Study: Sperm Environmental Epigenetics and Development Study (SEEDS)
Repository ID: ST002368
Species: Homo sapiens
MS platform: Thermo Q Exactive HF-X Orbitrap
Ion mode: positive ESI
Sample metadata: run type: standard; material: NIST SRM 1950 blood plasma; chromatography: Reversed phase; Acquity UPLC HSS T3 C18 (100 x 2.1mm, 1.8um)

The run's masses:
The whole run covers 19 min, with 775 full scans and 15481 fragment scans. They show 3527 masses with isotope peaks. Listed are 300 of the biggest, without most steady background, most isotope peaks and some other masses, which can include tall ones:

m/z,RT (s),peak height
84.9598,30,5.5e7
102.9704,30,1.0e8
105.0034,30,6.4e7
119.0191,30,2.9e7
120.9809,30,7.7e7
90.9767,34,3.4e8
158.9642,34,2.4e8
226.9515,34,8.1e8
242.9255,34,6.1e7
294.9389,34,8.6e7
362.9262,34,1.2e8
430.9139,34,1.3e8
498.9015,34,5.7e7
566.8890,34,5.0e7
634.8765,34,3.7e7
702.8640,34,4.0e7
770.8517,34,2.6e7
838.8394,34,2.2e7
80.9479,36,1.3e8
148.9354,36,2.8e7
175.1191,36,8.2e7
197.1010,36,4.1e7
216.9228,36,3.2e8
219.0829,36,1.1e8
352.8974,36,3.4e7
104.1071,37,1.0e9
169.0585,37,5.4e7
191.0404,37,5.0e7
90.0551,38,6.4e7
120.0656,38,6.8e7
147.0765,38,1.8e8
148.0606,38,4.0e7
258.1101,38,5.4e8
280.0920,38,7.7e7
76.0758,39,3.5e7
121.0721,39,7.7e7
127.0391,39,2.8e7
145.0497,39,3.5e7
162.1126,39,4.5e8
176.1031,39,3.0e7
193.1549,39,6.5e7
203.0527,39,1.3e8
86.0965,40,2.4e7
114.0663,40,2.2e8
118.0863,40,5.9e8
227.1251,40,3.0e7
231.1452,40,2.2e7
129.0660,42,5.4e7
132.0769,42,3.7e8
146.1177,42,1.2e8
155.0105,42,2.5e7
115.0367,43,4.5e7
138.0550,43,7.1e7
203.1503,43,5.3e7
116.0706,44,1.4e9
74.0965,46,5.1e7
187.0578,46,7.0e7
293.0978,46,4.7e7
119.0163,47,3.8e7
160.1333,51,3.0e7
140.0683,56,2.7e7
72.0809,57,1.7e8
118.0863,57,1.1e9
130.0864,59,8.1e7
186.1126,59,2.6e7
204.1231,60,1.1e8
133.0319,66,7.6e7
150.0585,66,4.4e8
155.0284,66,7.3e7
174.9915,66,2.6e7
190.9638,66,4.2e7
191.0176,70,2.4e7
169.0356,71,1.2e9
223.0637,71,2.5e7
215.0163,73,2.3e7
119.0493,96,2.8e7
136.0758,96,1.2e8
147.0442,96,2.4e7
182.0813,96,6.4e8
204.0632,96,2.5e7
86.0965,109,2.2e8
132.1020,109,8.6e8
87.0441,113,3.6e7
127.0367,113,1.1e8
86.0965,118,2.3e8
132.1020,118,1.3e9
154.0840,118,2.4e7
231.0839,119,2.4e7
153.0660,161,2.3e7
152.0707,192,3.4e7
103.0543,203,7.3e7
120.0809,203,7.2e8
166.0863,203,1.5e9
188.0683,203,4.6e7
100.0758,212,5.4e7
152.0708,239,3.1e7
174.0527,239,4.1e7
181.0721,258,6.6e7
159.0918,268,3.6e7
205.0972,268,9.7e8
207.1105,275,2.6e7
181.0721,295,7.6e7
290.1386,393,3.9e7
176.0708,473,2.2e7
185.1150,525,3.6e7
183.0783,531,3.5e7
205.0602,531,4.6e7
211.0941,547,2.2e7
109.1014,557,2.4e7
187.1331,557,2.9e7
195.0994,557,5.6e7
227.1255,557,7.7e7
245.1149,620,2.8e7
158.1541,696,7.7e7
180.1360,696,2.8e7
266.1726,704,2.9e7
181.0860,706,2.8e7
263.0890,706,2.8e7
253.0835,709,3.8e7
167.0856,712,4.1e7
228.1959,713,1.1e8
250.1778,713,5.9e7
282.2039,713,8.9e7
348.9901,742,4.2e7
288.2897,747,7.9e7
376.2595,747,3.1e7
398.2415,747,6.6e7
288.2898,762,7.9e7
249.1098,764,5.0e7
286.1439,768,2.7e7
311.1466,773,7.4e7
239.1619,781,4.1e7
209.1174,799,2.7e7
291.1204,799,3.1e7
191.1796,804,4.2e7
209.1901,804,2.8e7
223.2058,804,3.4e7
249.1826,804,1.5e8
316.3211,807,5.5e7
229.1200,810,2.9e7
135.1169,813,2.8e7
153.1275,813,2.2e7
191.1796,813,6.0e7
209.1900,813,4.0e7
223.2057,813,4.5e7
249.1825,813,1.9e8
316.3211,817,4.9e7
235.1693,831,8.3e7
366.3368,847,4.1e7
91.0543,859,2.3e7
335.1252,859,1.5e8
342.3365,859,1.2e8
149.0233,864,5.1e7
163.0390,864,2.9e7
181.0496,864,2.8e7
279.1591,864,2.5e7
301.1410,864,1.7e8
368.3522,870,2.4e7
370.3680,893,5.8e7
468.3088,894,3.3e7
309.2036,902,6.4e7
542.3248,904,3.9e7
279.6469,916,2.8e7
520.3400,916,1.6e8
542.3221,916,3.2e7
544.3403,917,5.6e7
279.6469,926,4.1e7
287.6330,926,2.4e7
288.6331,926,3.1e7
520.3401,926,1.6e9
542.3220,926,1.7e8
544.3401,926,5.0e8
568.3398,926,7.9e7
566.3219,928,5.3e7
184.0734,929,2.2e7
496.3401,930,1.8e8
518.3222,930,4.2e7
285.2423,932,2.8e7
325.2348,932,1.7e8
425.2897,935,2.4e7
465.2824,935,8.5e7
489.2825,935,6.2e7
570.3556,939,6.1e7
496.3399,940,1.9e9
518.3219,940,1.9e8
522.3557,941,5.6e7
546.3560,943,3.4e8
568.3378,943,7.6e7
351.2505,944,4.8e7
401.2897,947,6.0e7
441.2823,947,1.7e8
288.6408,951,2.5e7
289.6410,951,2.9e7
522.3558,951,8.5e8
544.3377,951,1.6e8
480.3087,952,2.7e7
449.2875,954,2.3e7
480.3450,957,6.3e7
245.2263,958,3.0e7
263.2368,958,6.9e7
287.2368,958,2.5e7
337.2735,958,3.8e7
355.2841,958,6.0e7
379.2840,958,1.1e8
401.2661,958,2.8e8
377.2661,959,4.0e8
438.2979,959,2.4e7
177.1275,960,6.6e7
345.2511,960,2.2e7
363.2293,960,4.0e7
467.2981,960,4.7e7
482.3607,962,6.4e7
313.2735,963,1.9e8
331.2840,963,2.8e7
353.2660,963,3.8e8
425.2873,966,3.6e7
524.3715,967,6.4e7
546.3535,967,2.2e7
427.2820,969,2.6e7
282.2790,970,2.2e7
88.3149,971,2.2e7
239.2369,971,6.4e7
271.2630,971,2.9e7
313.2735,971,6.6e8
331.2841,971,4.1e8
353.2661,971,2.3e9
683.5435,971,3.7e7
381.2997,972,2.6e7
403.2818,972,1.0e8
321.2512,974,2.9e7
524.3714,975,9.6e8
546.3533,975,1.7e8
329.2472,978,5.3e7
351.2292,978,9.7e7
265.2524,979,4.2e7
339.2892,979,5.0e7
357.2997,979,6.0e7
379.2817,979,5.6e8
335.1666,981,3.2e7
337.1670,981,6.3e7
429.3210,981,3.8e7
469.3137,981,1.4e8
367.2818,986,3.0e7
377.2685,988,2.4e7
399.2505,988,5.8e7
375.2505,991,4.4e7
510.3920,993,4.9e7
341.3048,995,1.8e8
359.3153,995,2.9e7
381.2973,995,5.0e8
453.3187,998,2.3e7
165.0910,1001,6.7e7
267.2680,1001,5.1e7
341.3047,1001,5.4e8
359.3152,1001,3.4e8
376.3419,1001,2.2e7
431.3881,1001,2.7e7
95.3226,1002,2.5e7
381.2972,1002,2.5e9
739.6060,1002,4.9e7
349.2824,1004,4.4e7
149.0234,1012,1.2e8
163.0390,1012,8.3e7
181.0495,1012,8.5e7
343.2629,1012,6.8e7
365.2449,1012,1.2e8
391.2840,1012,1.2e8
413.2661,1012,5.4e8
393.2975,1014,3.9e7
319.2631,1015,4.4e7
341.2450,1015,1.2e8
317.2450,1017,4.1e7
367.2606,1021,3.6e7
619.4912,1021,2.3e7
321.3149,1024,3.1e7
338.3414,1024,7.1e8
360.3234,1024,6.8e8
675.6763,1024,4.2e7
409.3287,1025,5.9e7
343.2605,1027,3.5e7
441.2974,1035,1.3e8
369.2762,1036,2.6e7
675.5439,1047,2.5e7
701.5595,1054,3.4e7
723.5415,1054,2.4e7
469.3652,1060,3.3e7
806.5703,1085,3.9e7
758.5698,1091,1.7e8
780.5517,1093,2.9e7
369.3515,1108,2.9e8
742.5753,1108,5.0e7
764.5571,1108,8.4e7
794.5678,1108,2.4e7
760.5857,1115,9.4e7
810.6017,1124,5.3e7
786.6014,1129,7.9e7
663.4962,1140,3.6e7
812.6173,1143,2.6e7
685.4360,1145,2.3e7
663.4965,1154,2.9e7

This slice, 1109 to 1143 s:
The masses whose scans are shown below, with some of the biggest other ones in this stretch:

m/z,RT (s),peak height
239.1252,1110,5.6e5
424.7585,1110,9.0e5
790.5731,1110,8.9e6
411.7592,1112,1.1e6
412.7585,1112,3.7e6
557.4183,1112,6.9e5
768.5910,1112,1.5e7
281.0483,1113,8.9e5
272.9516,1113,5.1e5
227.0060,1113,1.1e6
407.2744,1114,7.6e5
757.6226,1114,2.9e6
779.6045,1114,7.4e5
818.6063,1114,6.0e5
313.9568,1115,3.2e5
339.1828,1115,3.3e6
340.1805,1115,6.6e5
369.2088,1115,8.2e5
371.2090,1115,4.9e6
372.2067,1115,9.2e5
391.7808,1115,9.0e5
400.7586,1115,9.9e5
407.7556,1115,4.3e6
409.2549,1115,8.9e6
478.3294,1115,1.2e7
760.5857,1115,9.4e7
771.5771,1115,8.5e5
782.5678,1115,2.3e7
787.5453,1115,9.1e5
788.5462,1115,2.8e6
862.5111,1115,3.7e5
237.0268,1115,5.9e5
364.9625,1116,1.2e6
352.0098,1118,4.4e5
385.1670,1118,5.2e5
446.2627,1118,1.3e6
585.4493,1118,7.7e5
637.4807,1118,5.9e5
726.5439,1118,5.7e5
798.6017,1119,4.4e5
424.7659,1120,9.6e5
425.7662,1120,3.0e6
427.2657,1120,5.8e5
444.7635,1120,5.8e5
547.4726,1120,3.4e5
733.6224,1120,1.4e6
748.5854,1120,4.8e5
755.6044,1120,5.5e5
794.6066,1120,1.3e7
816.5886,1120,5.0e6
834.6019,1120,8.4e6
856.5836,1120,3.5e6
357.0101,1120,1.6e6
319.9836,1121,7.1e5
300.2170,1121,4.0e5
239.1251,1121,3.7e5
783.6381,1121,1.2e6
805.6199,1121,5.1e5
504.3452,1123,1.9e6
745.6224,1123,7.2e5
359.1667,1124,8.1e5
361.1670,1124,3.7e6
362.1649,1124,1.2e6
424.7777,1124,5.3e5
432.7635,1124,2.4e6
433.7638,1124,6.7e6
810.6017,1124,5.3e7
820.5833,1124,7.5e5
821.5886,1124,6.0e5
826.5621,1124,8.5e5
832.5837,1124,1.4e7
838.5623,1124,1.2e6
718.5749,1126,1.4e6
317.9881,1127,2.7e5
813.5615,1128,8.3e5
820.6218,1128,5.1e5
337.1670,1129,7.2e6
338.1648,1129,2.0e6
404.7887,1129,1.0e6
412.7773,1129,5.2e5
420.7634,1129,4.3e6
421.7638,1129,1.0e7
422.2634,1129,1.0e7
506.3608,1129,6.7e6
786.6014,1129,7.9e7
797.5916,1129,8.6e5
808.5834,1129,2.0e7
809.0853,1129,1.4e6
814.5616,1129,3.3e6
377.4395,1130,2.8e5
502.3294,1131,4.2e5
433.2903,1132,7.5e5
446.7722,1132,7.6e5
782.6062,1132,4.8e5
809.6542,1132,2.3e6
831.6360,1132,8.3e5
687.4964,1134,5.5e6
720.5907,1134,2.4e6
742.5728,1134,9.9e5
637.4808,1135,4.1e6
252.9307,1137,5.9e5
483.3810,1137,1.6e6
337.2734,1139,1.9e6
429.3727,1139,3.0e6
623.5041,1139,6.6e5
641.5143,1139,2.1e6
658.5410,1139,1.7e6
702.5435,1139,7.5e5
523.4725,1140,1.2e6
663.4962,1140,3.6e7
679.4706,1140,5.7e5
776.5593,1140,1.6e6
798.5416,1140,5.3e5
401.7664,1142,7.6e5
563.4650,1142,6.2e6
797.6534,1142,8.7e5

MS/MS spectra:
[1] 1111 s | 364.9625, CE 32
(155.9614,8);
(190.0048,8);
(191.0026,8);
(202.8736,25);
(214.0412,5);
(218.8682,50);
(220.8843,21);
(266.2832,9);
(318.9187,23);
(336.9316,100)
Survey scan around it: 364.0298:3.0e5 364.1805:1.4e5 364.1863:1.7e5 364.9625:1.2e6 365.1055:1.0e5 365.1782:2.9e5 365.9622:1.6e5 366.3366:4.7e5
Likely inorganic or metal-containing ion. A better scan would help confirm this.

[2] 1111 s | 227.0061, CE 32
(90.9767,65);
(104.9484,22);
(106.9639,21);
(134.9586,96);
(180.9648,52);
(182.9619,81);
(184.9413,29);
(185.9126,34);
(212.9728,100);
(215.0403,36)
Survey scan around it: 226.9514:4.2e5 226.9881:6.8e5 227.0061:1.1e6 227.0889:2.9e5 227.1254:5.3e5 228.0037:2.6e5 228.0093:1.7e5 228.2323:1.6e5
Likely inorganic or metal-containing ion. The spectrum may be mixed.

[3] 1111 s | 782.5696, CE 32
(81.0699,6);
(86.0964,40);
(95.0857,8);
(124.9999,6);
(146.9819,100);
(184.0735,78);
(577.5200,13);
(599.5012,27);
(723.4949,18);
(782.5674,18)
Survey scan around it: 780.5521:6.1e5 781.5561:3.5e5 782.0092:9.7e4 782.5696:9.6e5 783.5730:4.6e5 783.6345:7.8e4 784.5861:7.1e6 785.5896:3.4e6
Likely formula C42H82NO8P ([M+Na]+, ion C42H82NNaO8P+). Likely class: Glycerophospholipids.
Peak formulas, by exact mass:
- 81.0699: C6H9+
- 86.0964: C5H12N+
- 95.0857: C7H11+
- 146.9819: C2H5NaO4P+
- 577.5200: C37H69O4+
- 599.5012: C37H68NaO4+
- 723.4949: C39H73NaO8P+
- 782.5674: C42H82NNaO8P+ precursor

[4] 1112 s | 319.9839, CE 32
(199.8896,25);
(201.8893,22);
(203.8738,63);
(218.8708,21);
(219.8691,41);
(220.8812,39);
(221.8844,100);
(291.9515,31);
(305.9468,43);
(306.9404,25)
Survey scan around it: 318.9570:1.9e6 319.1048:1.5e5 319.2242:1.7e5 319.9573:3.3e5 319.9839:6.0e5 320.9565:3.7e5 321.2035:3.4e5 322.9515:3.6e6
Likely inorganic or metal-containing ion.

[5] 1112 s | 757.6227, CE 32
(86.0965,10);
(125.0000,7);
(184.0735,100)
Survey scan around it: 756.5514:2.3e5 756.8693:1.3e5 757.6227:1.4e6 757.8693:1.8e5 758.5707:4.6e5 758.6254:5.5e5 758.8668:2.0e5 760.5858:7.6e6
Lipid: SM 38:2;O2 (C43H85N2O6P, [M+H]+). Only the total of carbons and double bonds is known.
Peak formulas, by exact mass:
- 86.0965: C5H12N+
- 125.0000: C2H6O4P+
- 184.0735: C5H15NO4P+

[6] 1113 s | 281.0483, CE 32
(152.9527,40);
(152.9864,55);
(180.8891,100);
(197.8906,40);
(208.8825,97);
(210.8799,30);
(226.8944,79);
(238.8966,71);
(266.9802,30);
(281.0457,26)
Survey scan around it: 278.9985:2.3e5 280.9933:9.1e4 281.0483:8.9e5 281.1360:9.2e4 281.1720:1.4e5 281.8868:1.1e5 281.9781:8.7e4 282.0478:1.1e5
Likely inorganic or metal-containing ion.

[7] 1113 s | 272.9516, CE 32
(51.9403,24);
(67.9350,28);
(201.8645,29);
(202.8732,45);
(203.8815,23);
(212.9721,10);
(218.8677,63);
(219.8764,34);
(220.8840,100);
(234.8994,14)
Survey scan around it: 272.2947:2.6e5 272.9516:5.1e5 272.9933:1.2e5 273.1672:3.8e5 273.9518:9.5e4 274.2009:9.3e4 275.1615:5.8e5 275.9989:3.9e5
Likely inorganic or metal-containing ion. The spectrum may be mixed.

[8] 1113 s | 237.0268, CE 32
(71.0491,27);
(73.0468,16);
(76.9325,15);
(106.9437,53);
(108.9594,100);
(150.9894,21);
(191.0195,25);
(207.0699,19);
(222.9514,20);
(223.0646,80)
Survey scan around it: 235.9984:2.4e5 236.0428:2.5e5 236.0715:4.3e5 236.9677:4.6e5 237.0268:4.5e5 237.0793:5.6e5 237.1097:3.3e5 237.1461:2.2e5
Fragments with one fitting formula: 71.0491 C4H7O+. The spectrum may be mixed.

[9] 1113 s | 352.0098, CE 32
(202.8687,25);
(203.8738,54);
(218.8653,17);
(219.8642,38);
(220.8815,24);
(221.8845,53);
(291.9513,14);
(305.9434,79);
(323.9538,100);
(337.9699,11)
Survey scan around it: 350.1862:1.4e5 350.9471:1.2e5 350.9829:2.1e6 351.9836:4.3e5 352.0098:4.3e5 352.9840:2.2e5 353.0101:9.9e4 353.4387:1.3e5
Likely inorganic or metal-containing ion. The spectrum may be mixed.

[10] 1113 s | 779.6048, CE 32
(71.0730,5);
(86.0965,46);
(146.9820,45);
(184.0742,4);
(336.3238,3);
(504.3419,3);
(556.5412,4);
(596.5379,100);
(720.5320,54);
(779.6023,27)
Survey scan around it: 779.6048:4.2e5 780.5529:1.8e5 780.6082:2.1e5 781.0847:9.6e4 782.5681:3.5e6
Appears at about the same time as scan 5, and together they fit one molecule, C43H85N2O6P, as [M+H]+ there and [M+Na]+ here. That would make the ion C43H85N2NaO6P+.
Peak formulas, by exact mass:
- 86.0965: C5H12N+
- 146.9820: C2H5NaO4P+
- 596.5379: C38H71NNaO2+
- 720.5320: C40H76NNaO6P+
- 779.6023: C43H85N2NaO6P+ precursor

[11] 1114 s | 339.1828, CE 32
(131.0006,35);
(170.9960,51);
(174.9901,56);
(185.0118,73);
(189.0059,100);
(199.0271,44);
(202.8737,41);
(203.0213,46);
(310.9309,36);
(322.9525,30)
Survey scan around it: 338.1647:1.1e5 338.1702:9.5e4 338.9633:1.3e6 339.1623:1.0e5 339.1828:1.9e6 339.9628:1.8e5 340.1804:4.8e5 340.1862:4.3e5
Reads as nickel adduct ion (NiC18H33O2+).

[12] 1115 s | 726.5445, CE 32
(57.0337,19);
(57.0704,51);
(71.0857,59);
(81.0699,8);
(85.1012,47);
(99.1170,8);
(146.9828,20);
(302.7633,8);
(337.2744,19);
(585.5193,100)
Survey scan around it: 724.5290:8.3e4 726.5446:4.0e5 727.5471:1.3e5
The ion is C41H77NO7P+. Likely class: Glycerophospholipids.
Peak formulas, by exact mass:
- 57.0337: C3H5O+
- 57.0704: C4H9+
- 71.0857: C5H11+
- 81.0699: C6H9+
- 85.1012: C6H13+
- 99.1170: C7H15+
- 337.2744: C21H37O3+

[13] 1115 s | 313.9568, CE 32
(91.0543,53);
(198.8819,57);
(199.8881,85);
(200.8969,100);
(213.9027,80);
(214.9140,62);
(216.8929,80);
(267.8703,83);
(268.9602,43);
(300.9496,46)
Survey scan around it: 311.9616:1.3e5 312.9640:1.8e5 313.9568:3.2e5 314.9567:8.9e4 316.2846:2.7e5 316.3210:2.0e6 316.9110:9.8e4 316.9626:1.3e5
Likely inorganic or metal-containing ion.

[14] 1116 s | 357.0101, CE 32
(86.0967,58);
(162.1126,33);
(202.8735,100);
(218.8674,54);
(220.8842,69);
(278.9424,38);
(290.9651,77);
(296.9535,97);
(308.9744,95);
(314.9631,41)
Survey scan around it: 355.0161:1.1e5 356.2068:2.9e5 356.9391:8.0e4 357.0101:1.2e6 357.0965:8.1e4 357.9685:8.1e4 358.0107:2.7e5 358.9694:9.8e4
Likely inorganic or metal-containing ion.

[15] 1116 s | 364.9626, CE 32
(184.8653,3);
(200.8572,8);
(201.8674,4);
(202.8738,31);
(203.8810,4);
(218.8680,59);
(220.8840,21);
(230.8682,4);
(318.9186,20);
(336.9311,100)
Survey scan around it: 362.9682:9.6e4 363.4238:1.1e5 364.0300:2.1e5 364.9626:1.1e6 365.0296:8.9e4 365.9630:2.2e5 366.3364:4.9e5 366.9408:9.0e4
Likely inorganic or metal-containing ion.

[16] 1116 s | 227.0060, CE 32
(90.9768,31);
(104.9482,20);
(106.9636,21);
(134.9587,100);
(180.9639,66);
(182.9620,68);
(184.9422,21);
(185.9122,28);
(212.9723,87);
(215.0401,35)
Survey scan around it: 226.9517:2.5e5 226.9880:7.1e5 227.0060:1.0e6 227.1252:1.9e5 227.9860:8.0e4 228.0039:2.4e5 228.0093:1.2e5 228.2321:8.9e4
Likely inorganic or metal-containing ion. The spectrum may be mixed.

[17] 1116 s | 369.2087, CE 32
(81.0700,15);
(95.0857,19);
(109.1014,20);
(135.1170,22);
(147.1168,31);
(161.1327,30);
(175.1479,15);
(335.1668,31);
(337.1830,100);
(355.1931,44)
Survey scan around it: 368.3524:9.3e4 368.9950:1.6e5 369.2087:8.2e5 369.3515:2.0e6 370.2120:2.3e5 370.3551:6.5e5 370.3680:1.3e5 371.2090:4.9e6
Precursor loses CH4O to 337.1830. Fragments with one fitting formula: 161.1327 C12H17+, 147.1168 C11H15+, 135.1170 C10H15+, 109.1014 C8H13+, 95.0857 C7H11+, 81.0700 C6H9+. Ranked ion formulas (unconfirmed): C20H33O4S+ 0.14. The spectrum may be mixed.

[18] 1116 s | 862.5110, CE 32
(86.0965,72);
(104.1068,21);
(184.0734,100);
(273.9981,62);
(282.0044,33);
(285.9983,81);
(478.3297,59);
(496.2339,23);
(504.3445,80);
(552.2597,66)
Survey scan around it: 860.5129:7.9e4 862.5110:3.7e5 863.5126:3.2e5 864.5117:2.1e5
Fragments with one fitting formula: 104.1068 C5H14NO+, 86.0965 C5H12N+. Possible markers: 104.1068 (choline).

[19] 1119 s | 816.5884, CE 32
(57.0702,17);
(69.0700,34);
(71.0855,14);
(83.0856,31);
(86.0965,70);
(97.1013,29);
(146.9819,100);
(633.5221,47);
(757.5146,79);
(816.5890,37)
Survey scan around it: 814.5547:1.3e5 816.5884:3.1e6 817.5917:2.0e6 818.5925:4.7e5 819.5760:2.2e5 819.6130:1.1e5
Precursor loses C3H9N to 757.5146. Fragments with one fitting formula: 97.1013 C7H13+, 86.0965 C5H12N+, 83.0856 C6H11+, 71.0855 C5H11+, 69.0700 C5H9+, 57.0702 C4H9+.

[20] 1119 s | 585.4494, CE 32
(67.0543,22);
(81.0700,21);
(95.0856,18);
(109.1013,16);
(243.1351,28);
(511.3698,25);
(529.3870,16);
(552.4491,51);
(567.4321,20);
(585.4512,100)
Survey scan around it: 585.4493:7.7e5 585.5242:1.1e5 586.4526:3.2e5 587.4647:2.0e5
Precursor loses C4H8 to 529.3870. Fragments with one fitting formula: 109.1013 C8H13+, 95.0856 C7H11+, 81.0700 C6H9+, 67.0543 C5H7+.

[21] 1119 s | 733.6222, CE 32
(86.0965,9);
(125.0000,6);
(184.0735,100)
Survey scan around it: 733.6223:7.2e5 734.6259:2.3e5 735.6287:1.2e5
[M+H]+ of SM 36:0;O2, C41H85N2O6P (rule-based lipid annotation).
Peak formulas, by exact mass:
- 86.0965: C5H12N+
- 125.0000: C2H6O4P+
- 184.0735: C5H15NO4P+

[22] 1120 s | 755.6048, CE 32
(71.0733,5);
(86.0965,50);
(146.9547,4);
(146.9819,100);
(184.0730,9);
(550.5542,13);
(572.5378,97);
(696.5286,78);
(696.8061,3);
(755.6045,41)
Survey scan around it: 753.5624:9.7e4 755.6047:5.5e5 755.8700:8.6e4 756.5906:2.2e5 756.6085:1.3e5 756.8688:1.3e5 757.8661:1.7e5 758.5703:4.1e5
Appears at about the same time as scan 21, and together they fit one molecule, C41H85N2O6P, as [M+H]+ there and [M+Na]+ here. So this ion is probably C41H85N2NaO6P+.
Peak formulas, by exact mass:
- 86.0965: C5H12N+
- 146.9819: C2H5NaO4P+
- 572.5378: C36H71NNaO2+
- 696.5286: C38H76NNaO6P+
- 755.6045: C41H85N2NaO6P+ precursor

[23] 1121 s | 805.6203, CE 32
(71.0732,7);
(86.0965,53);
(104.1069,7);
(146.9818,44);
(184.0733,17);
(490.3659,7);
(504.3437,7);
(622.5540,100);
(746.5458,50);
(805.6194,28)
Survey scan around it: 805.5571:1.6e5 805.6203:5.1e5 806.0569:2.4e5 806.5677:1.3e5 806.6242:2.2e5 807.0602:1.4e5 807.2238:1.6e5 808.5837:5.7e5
[M+Na]+ of SM 40:3;O2, C45H87N2O6P.
Peak formulas, by exact mass:
- 86.0965: C5H12N+
- 104.1069: C5H14NO+
- 146.9818: C2H5NaO4P+
- 490.3659: C26H53NO5P+
- 746.5458: C42H78NNaO6P+
- 805.6194: C45H87N2NaO6P+ precursor

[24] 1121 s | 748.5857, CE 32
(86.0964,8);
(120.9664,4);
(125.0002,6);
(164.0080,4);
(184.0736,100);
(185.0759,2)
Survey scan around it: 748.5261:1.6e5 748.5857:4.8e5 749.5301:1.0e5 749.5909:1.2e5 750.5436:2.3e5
[M+H]+ of PC 33:0, C41H82NO8P (rule-based lipid annotation).
Peak formulas, by exact mass:
- 86.0964: C5H12N+
- 125.0002: C2H6O4P+
- 184.0736: C5H15NO4P+

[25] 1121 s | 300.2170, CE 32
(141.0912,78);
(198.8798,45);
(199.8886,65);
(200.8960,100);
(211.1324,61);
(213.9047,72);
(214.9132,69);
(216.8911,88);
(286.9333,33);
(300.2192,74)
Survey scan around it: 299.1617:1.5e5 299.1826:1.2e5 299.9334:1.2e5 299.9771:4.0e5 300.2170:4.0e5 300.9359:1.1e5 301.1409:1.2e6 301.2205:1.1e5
Fragments with one fitting formula: 141.0912 C8H13O2+. The spectrum may be mixed.

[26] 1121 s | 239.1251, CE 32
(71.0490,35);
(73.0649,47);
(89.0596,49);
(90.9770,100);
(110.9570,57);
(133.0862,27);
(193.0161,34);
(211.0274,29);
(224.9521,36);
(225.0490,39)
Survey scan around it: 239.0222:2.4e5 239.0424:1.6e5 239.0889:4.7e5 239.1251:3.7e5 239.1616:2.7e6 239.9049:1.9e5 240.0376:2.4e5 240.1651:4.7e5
Fragments with one fitting formula: 133.0862 C6H13O3+, 89.0596 C4H9O2+, 73.0649 C4H9O+, 71.0490 C4H7O+. Possible markers: 133.0862 (polyethylene glycol unit), 89.0596 (polyethylene glycol unit). The spectrum may be mixed.

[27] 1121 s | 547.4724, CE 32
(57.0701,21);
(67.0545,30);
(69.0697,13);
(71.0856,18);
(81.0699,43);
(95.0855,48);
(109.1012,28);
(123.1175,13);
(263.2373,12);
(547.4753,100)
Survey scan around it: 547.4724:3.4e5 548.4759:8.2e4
Likely formula C35H64O5 ([M+H-H2O]+, ion C35H63O4+).
Peak formulas, by exact mass:
- 57.0701: C4H9+
- 67.0545: C5H7+
- 69.0697: C5H9+
- 71.0856: C5H11+
- 81.0699: C6H9+
- 95.0855: C7H11+
- 109.1012: C8H13+
- 123.1175: C9H15+
- 263.2373: C18H31O+
- 547.4753: C35H63O4+ precursor

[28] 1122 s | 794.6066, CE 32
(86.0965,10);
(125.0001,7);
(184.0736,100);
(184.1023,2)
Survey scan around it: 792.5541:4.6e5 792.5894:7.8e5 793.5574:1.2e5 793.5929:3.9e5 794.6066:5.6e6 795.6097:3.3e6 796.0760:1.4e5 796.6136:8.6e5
ether phosphatidylcholine; PC O-38:5; C46H84NO7P; [M+H]+.
Peak formulas, by exact mass:
- 86.0965: C5H12N+
- 125.0001: C2H6O4P+
- 184.0736: C5H15NO4P+

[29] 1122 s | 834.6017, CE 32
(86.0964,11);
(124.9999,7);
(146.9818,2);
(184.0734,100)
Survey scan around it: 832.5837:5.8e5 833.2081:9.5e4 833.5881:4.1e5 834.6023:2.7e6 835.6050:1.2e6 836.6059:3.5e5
[M+H]+ of PC 40:6, C48H84NO8P.
Peak formulas, by exact mass:
- 86.0964: C5H12N+
- 124.9999: C2H6O4P+
- 184.0734: C5H15NO4P+

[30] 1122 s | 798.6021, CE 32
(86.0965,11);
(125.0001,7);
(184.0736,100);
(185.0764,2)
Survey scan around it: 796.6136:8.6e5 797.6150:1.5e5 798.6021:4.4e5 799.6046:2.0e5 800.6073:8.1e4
The ion is C45H85NO8P+. Likely class: Glycerophospholipids.
Peak formulas, by exact mass:
- 86.0965: C5H12N+
- 125.0001: C2H6O4P+
- 184.0736: C5H15NO4P+

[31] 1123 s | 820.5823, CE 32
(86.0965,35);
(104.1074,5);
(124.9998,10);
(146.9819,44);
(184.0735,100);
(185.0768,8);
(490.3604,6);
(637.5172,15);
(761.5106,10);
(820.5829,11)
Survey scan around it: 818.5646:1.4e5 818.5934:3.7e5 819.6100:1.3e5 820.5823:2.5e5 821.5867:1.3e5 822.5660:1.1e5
Ion formula probably C45H84NNaO8P+. Likely class: Glycerophospholipids. A better scan would help confirm this.
Peak formulas, by exact mass:
- 86.0965: C5H12N+
- 104.1074: C5H14NO+
- 146.9819: C2H5NaO4P+
- 761.5106: C42H75NaO8P+
- 820.5829: C45H84NNaO8P+ precursor

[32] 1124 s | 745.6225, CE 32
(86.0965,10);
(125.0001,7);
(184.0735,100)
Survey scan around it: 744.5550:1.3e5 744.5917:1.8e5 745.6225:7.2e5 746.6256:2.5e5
Level 3: SM 37:1;O2 | C42H85N2O6P | [M+H]+.
Peak formulas, by exact mass:
- 86.0965: C5H12N+
- 125.0001: C2H6O4P+
- 184.0735: C5H15NO4P+

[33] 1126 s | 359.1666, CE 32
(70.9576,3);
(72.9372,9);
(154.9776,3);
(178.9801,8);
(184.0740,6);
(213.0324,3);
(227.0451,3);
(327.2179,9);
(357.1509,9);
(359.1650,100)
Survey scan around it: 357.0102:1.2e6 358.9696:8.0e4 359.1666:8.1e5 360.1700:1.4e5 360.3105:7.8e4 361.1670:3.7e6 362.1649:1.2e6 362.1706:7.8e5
No confident match or formula.

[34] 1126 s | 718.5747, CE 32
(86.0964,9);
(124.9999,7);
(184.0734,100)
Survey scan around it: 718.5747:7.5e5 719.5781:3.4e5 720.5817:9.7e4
Likely formula C40H80NO7P ([M+H]+, ion C40H81NO7P+). Likely class: Glycerophospholipids.
Peak formulas, by exact mass:
- 86.0964: C5H12N+
- 124.9999: C2H6O4P+
- 184.0734: C5H15NO4P+

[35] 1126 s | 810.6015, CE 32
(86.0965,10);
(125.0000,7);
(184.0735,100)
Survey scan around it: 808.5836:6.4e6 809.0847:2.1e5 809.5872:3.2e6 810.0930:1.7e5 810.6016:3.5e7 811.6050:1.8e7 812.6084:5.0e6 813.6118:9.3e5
Lipid: PC 38:4 (C46H84NO8P, [M+H]+).
Peak formulas, by exact mass:
- 86.0965: C5H12N+
- 125.0000: C2H6O4P+
- 184.0735: C5H15NO4P+

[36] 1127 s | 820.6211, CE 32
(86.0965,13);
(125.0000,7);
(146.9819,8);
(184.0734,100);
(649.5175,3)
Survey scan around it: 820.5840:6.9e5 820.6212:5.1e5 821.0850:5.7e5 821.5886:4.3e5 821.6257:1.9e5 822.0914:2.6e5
Likely formula C48H86NO7P ([M+H]+, ion C48H87NO7P+). Likely class: Glycerophospholipids.
Peak formulas, by exact mass:
- 86.0965: C5H12N+
- 125.0000: C2H6O4P+
- 184.0734: C5H15NO4P+

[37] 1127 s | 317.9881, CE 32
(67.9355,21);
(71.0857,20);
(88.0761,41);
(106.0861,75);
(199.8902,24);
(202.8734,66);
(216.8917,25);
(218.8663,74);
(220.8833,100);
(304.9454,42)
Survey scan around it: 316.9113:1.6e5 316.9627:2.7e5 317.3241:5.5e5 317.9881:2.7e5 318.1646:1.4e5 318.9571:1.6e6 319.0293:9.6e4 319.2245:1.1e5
Likely inorganic or metal-containing ion. The spectrum may be mixed.

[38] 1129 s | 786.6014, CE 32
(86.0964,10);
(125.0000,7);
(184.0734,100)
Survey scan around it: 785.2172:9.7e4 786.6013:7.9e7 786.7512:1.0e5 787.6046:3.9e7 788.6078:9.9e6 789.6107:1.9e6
The ion is C44H85NO8P+.
Peak formulas, by exact mass:
- 86.0964: C5H12N+
- 125.0000: C2H6O4P+
- 184.0734: C5H15NO4P+

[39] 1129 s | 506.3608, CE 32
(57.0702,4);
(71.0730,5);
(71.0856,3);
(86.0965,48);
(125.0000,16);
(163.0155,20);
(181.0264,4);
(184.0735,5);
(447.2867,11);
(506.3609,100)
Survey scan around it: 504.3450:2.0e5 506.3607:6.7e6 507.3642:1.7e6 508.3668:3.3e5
The ion is C26H53NO6P+. Likely class: Glycerophospholipids.
Peak formulas, by exact mass:
- 57.0702: C4H9+
- 71.0856: C5H11+
- 86.0965: C5H12N+
- 125.0000: C2H6O4P+
- 163.0155: C5H8O4P+
- 181.0264: C5H10O5P+
- 184.0735: C5H15NO4P+
- 447.2867: C23H44O6P+
- 506.3609: C26H53NO6P+ precursor

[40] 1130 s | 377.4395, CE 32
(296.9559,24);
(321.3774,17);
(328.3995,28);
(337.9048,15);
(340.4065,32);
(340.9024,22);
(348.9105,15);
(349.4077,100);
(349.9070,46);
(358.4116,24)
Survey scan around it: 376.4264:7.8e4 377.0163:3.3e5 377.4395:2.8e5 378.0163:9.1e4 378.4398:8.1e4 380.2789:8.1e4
Precursor loses C2H4 to 349.4077. The spectrum may be mixed.

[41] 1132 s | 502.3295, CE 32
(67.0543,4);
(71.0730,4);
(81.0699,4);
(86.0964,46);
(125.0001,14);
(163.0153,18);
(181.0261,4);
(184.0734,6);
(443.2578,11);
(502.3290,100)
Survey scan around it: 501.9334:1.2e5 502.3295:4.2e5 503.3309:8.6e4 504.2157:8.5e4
Likely formula C26H48NO6P ([M+H]+, ion C26H49NO6P+). Likely class: Glycerophospholipids.
Peak formulas, by exact mass:
- 67.0543: C5H7+
- 81.0699: C6H9+
- 86.0964: C5H12N+
- 125.0001: C2H6O4P+
- 163.0153: C5H8O4P+
- 181.0261: C5H10O5P+
- 184.0734: C5H15NO4P+
- 502.3290: C26H49NO6P+ precursor

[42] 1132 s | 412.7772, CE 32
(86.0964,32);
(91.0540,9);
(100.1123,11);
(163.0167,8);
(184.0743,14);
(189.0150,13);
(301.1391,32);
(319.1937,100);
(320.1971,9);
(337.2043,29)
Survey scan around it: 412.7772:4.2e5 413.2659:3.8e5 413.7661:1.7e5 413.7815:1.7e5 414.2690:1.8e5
Fragments with one fitting formula: 100.1123 C6H14N+, 91.0540 C7H7+, 86.0964 C5H12N+.

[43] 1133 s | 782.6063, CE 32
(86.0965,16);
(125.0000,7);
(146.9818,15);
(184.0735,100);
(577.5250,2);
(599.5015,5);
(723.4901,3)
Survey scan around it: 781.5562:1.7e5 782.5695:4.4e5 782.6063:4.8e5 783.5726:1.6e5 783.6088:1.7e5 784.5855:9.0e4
Ion formula probably C45H85NO7P+. The call may need more than this one scan.
Peak formulas, by exact mass:
- 86.0965: C5H12N+
- 125.0000: C2H6O4P+
- 184.0735: C5H15NO4P+

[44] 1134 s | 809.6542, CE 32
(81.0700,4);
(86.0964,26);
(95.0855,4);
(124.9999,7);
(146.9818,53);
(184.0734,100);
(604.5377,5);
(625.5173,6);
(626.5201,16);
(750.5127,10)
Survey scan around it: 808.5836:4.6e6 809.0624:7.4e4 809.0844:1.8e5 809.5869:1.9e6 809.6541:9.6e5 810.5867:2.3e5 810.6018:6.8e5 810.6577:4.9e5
[M+H]+ of SM 42:4;O2, C47H89N2O6P. This ion alone may not settle the call.
Peak formulas, by exact mass:
- 81.0700: C6H9+
- 86.0964: C5H12N+
- 95.0855: C7H11+
- 124.9999: C2H6O4P+
- 184.0734: C5H15NO4P+

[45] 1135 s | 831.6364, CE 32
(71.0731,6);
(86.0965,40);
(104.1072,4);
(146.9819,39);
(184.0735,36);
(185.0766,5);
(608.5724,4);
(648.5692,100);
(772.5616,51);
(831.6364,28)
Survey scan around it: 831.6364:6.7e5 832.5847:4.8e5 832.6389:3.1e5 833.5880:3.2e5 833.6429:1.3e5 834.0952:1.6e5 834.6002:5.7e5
Comes out with scan 44, and the two masses fit one molecule, C47H89N2O6P, as [M+H]+ there and [M+Na]+ here. So this ion is probably C47H89N2NaO6P+.
Peak formulas, by exact mass:
- 86.0965: C5H12N+
- 146.9819: C2H5NaO4P+
- 772.5616: C44H80NNaO6P+
- 831.6364: C47H89N2NaO6P+ precursor

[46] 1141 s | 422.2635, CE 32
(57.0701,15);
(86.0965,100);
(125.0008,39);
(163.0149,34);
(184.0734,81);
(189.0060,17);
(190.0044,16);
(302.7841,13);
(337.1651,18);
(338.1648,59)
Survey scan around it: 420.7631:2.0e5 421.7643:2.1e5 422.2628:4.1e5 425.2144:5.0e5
Fragments with one fitting formula: 86.0965 C5H12N+, 57.0701 C4H9+.

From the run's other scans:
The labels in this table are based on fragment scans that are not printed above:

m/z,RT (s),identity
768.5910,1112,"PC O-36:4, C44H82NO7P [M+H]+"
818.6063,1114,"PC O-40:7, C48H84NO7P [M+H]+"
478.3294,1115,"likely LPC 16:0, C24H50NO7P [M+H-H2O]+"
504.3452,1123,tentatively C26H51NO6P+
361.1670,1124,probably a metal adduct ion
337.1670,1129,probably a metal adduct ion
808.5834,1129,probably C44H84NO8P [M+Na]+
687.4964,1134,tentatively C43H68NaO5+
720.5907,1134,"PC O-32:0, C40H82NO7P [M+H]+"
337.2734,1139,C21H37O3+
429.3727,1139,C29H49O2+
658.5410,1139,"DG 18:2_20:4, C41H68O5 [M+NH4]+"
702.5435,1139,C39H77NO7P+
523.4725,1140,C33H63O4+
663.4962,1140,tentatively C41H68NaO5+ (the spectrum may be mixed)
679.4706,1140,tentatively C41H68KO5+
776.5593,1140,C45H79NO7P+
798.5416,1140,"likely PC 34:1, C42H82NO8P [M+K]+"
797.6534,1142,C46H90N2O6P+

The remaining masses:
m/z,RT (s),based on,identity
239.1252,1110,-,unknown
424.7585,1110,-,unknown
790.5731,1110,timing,probably [M+Na]+ of the molecule that gives 768.5910 (PC O-36:4)
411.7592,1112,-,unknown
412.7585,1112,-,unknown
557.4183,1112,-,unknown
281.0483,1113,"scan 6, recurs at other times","probably an inorganic or metal-containing ion (perhaps background, or a peak's tail)"
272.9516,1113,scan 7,probably an inorganic or metal-containing ion
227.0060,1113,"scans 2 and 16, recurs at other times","probably an inorganic or metal-containing ion (perhaps background, or a peak's tail)"
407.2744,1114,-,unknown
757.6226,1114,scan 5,"SM 38:2;O2, C43H85N2O6P [M+H]+"
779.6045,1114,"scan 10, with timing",probably [M+Na]+ of the molecule that gives 757.6226 (SM 38:2;O2)
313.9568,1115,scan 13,probably an inorganic or metal-containing ion
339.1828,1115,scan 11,probably a nickel adduct ion
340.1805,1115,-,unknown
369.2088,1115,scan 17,unknown
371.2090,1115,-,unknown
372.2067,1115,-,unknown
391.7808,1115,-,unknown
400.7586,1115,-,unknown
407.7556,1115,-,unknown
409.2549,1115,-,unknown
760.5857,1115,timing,probably [M+H]+ of the molecule that gives 782.5678 (C42H82NO8P)
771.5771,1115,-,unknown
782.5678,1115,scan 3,probably C42H82NO8P [M+Na]+
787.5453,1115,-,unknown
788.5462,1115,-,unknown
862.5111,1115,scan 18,unknown
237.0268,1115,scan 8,unknown
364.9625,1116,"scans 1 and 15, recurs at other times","probably an inorganic or metal-containing ion (perhaps background, or a peak's tail)"
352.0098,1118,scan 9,probably an inorganic or metal-containing ion
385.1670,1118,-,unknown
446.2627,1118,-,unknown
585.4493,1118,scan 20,unknown
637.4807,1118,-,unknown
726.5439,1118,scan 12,C41H77NO7P+
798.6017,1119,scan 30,C45H85NO8P+
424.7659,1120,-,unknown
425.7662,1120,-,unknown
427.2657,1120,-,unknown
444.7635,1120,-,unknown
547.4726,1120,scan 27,probably C35H64O5 [M+H-H2O]+
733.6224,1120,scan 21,"SM 36:0;O2, C41H85N2O6P [M+H]+"
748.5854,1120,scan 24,"PC 33:0, C41H82NO8P [M+H]+"
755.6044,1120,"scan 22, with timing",probably [M+Na]+ of the molecule that gives 733.6224 (SM 36:0;O2)
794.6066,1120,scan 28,"PC O-38:5, C46H84NO7P [M+H]+"
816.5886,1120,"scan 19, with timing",probably [M+Na]+ of the molecule that gives 794.6066 (PC O-38:5)
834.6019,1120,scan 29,"PC 40:6, C48H84NO8P [M+H]+"
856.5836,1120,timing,probably [M+Na]+ of the molecule that gives 834.6019 (PC 40:6)
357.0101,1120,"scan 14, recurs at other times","probably an inorganic or metal-containing ion (perhaps background, or a peak's tail)"
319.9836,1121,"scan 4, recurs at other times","probably an inorganic or metal-containing ion (perhaps background, or a peak's tail)"
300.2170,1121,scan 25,unknown
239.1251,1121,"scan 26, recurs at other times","unknown (perhaps background, or a peak's tail)"
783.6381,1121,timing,probably [M+H]+ of the molecule that gives 805.6199 (SM 40:3;O2)
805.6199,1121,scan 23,"SM 40:3;O2, C45H87N2O6P [M+Na]+"
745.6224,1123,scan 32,"SM 37:1;O2, C42H85N2O6P [M+H]+"
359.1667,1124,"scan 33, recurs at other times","unknown (perhaps background, or a peak's tail)"
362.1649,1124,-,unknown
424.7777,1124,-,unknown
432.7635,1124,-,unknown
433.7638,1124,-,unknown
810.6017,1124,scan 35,"PC 38:4, C46H84NO8P [M+H]+"
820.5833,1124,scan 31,tentatively C45H84NNaO8P+
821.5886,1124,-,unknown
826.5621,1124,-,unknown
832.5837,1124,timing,probably [M+Na]+ of the molecule that gives 810.6017 (PC 38:4)
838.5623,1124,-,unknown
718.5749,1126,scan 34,probably C40H80NO7P [M+H]+
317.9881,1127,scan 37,probably an inorganic or metal-containing ion
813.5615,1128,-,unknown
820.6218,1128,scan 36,probably C48H86NO7P [M+H]+
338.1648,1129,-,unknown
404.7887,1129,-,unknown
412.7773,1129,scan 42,unknown
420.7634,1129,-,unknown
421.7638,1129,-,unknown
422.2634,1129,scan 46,unknown
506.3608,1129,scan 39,C26H53NO6P+
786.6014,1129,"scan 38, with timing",probably [M+H]+ of the molecule that gives 808.5834 (C44H84NO8P)
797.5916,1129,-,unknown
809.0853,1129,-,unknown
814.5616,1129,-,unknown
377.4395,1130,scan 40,unknown
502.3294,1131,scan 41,probably C26H48NO6P [M+H]+
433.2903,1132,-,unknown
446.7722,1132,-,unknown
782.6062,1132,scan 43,tentatively C45H85NO7P+
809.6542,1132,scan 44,"likely SM 42:4;O2, C47H89N2O6P [M+H]+"
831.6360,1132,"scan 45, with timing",probably [M+Na]+ of the molecule that gives 809.6542 (likely SM 42:4;O2)
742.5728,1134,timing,probably [M+Na]+ of the molecule that gives 720.5907 (PC O-32:0)
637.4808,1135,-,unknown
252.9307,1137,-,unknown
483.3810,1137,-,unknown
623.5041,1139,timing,probably [M+H-H2O]+ of the molecule that gives 658.5410 (DG 18:2_20:4)
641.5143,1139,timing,probably [M+H]+ of the molecule that gives 658.5410 (DG 18:2_20:4)
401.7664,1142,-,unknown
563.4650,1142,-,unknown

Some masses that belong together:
- At 1112 s, 2 masses probably come from one molecule, PC O-36:4 (C44H82NO7P): 768.5910 [M+H]+ and 790.5731 [M+Na]+.
- At 1114 s, 2 masses probably come from one molecule, SM 38:2;O2 (C43H85N2O6P): 757.6226 [M+H]+ and 779.6045 [M+Na]+.
- At 1115 s, 2 masses probably come from one molecule, C42H82NO8P: 782.5678 [M+Na]+ and 760.5857 [M+H]+.
- At 1120 s, 2 masses probably come from one molecule, PC O-38:5 (C46H84NO7P): 794.6066 [M+H]+ and 816.5886 [M+Na]+.
- At 1120 s, 2 masses probably come from one molecule, PC 40:6 (C48H84NO8P): 834.6019 [M+H]+ and 856.5836 [M+Na]+.
- At 1120 s, 2 masses probably come from one molecule, SM 36:0;O2 (C41H85N2O6P): 733.6224 [M+H]+ and 755.6044 [M+Na]+.
- At 1121 s, 2 masses probably come from one molecule, SM 40:3;O2 (C45H87N2O6P): 805.6199 [M+Na]+ and 783.6381 [M+H]+.
- At 1124 s, 2 masses probably come from one molecule, PC 38:4 (C46H84NO8P): 810.6017 [M+H]+ and 832.5837 [M+Na]+.
- At 1129 s, 2 masses probably come from one molecule, C44H84NO8P: 808.5834 [M+Na]+ and 786.6014 [M+H]+.
- At 1132 s, 2 masses probably come from one molecule, likely SM 42:4;O2 (C47H89N2O6P): 809.6542 [M+H]+ and 831.6360 [M+Na]+.
- At 1134 s, 2 masses probably come from one molecule, PC O-32:0 (C40H82NO7P): 720.5907 [M+H]+ and 742.5728 [M+Na]+.
- At 1139 s, 3 masses probably come from one molecule, DG 18:2_20:4 (C41H68O5): 658.5410 [M+NH4]+, 641.5143 [M+H]+ and 623.5041 [M+H-H2O]+.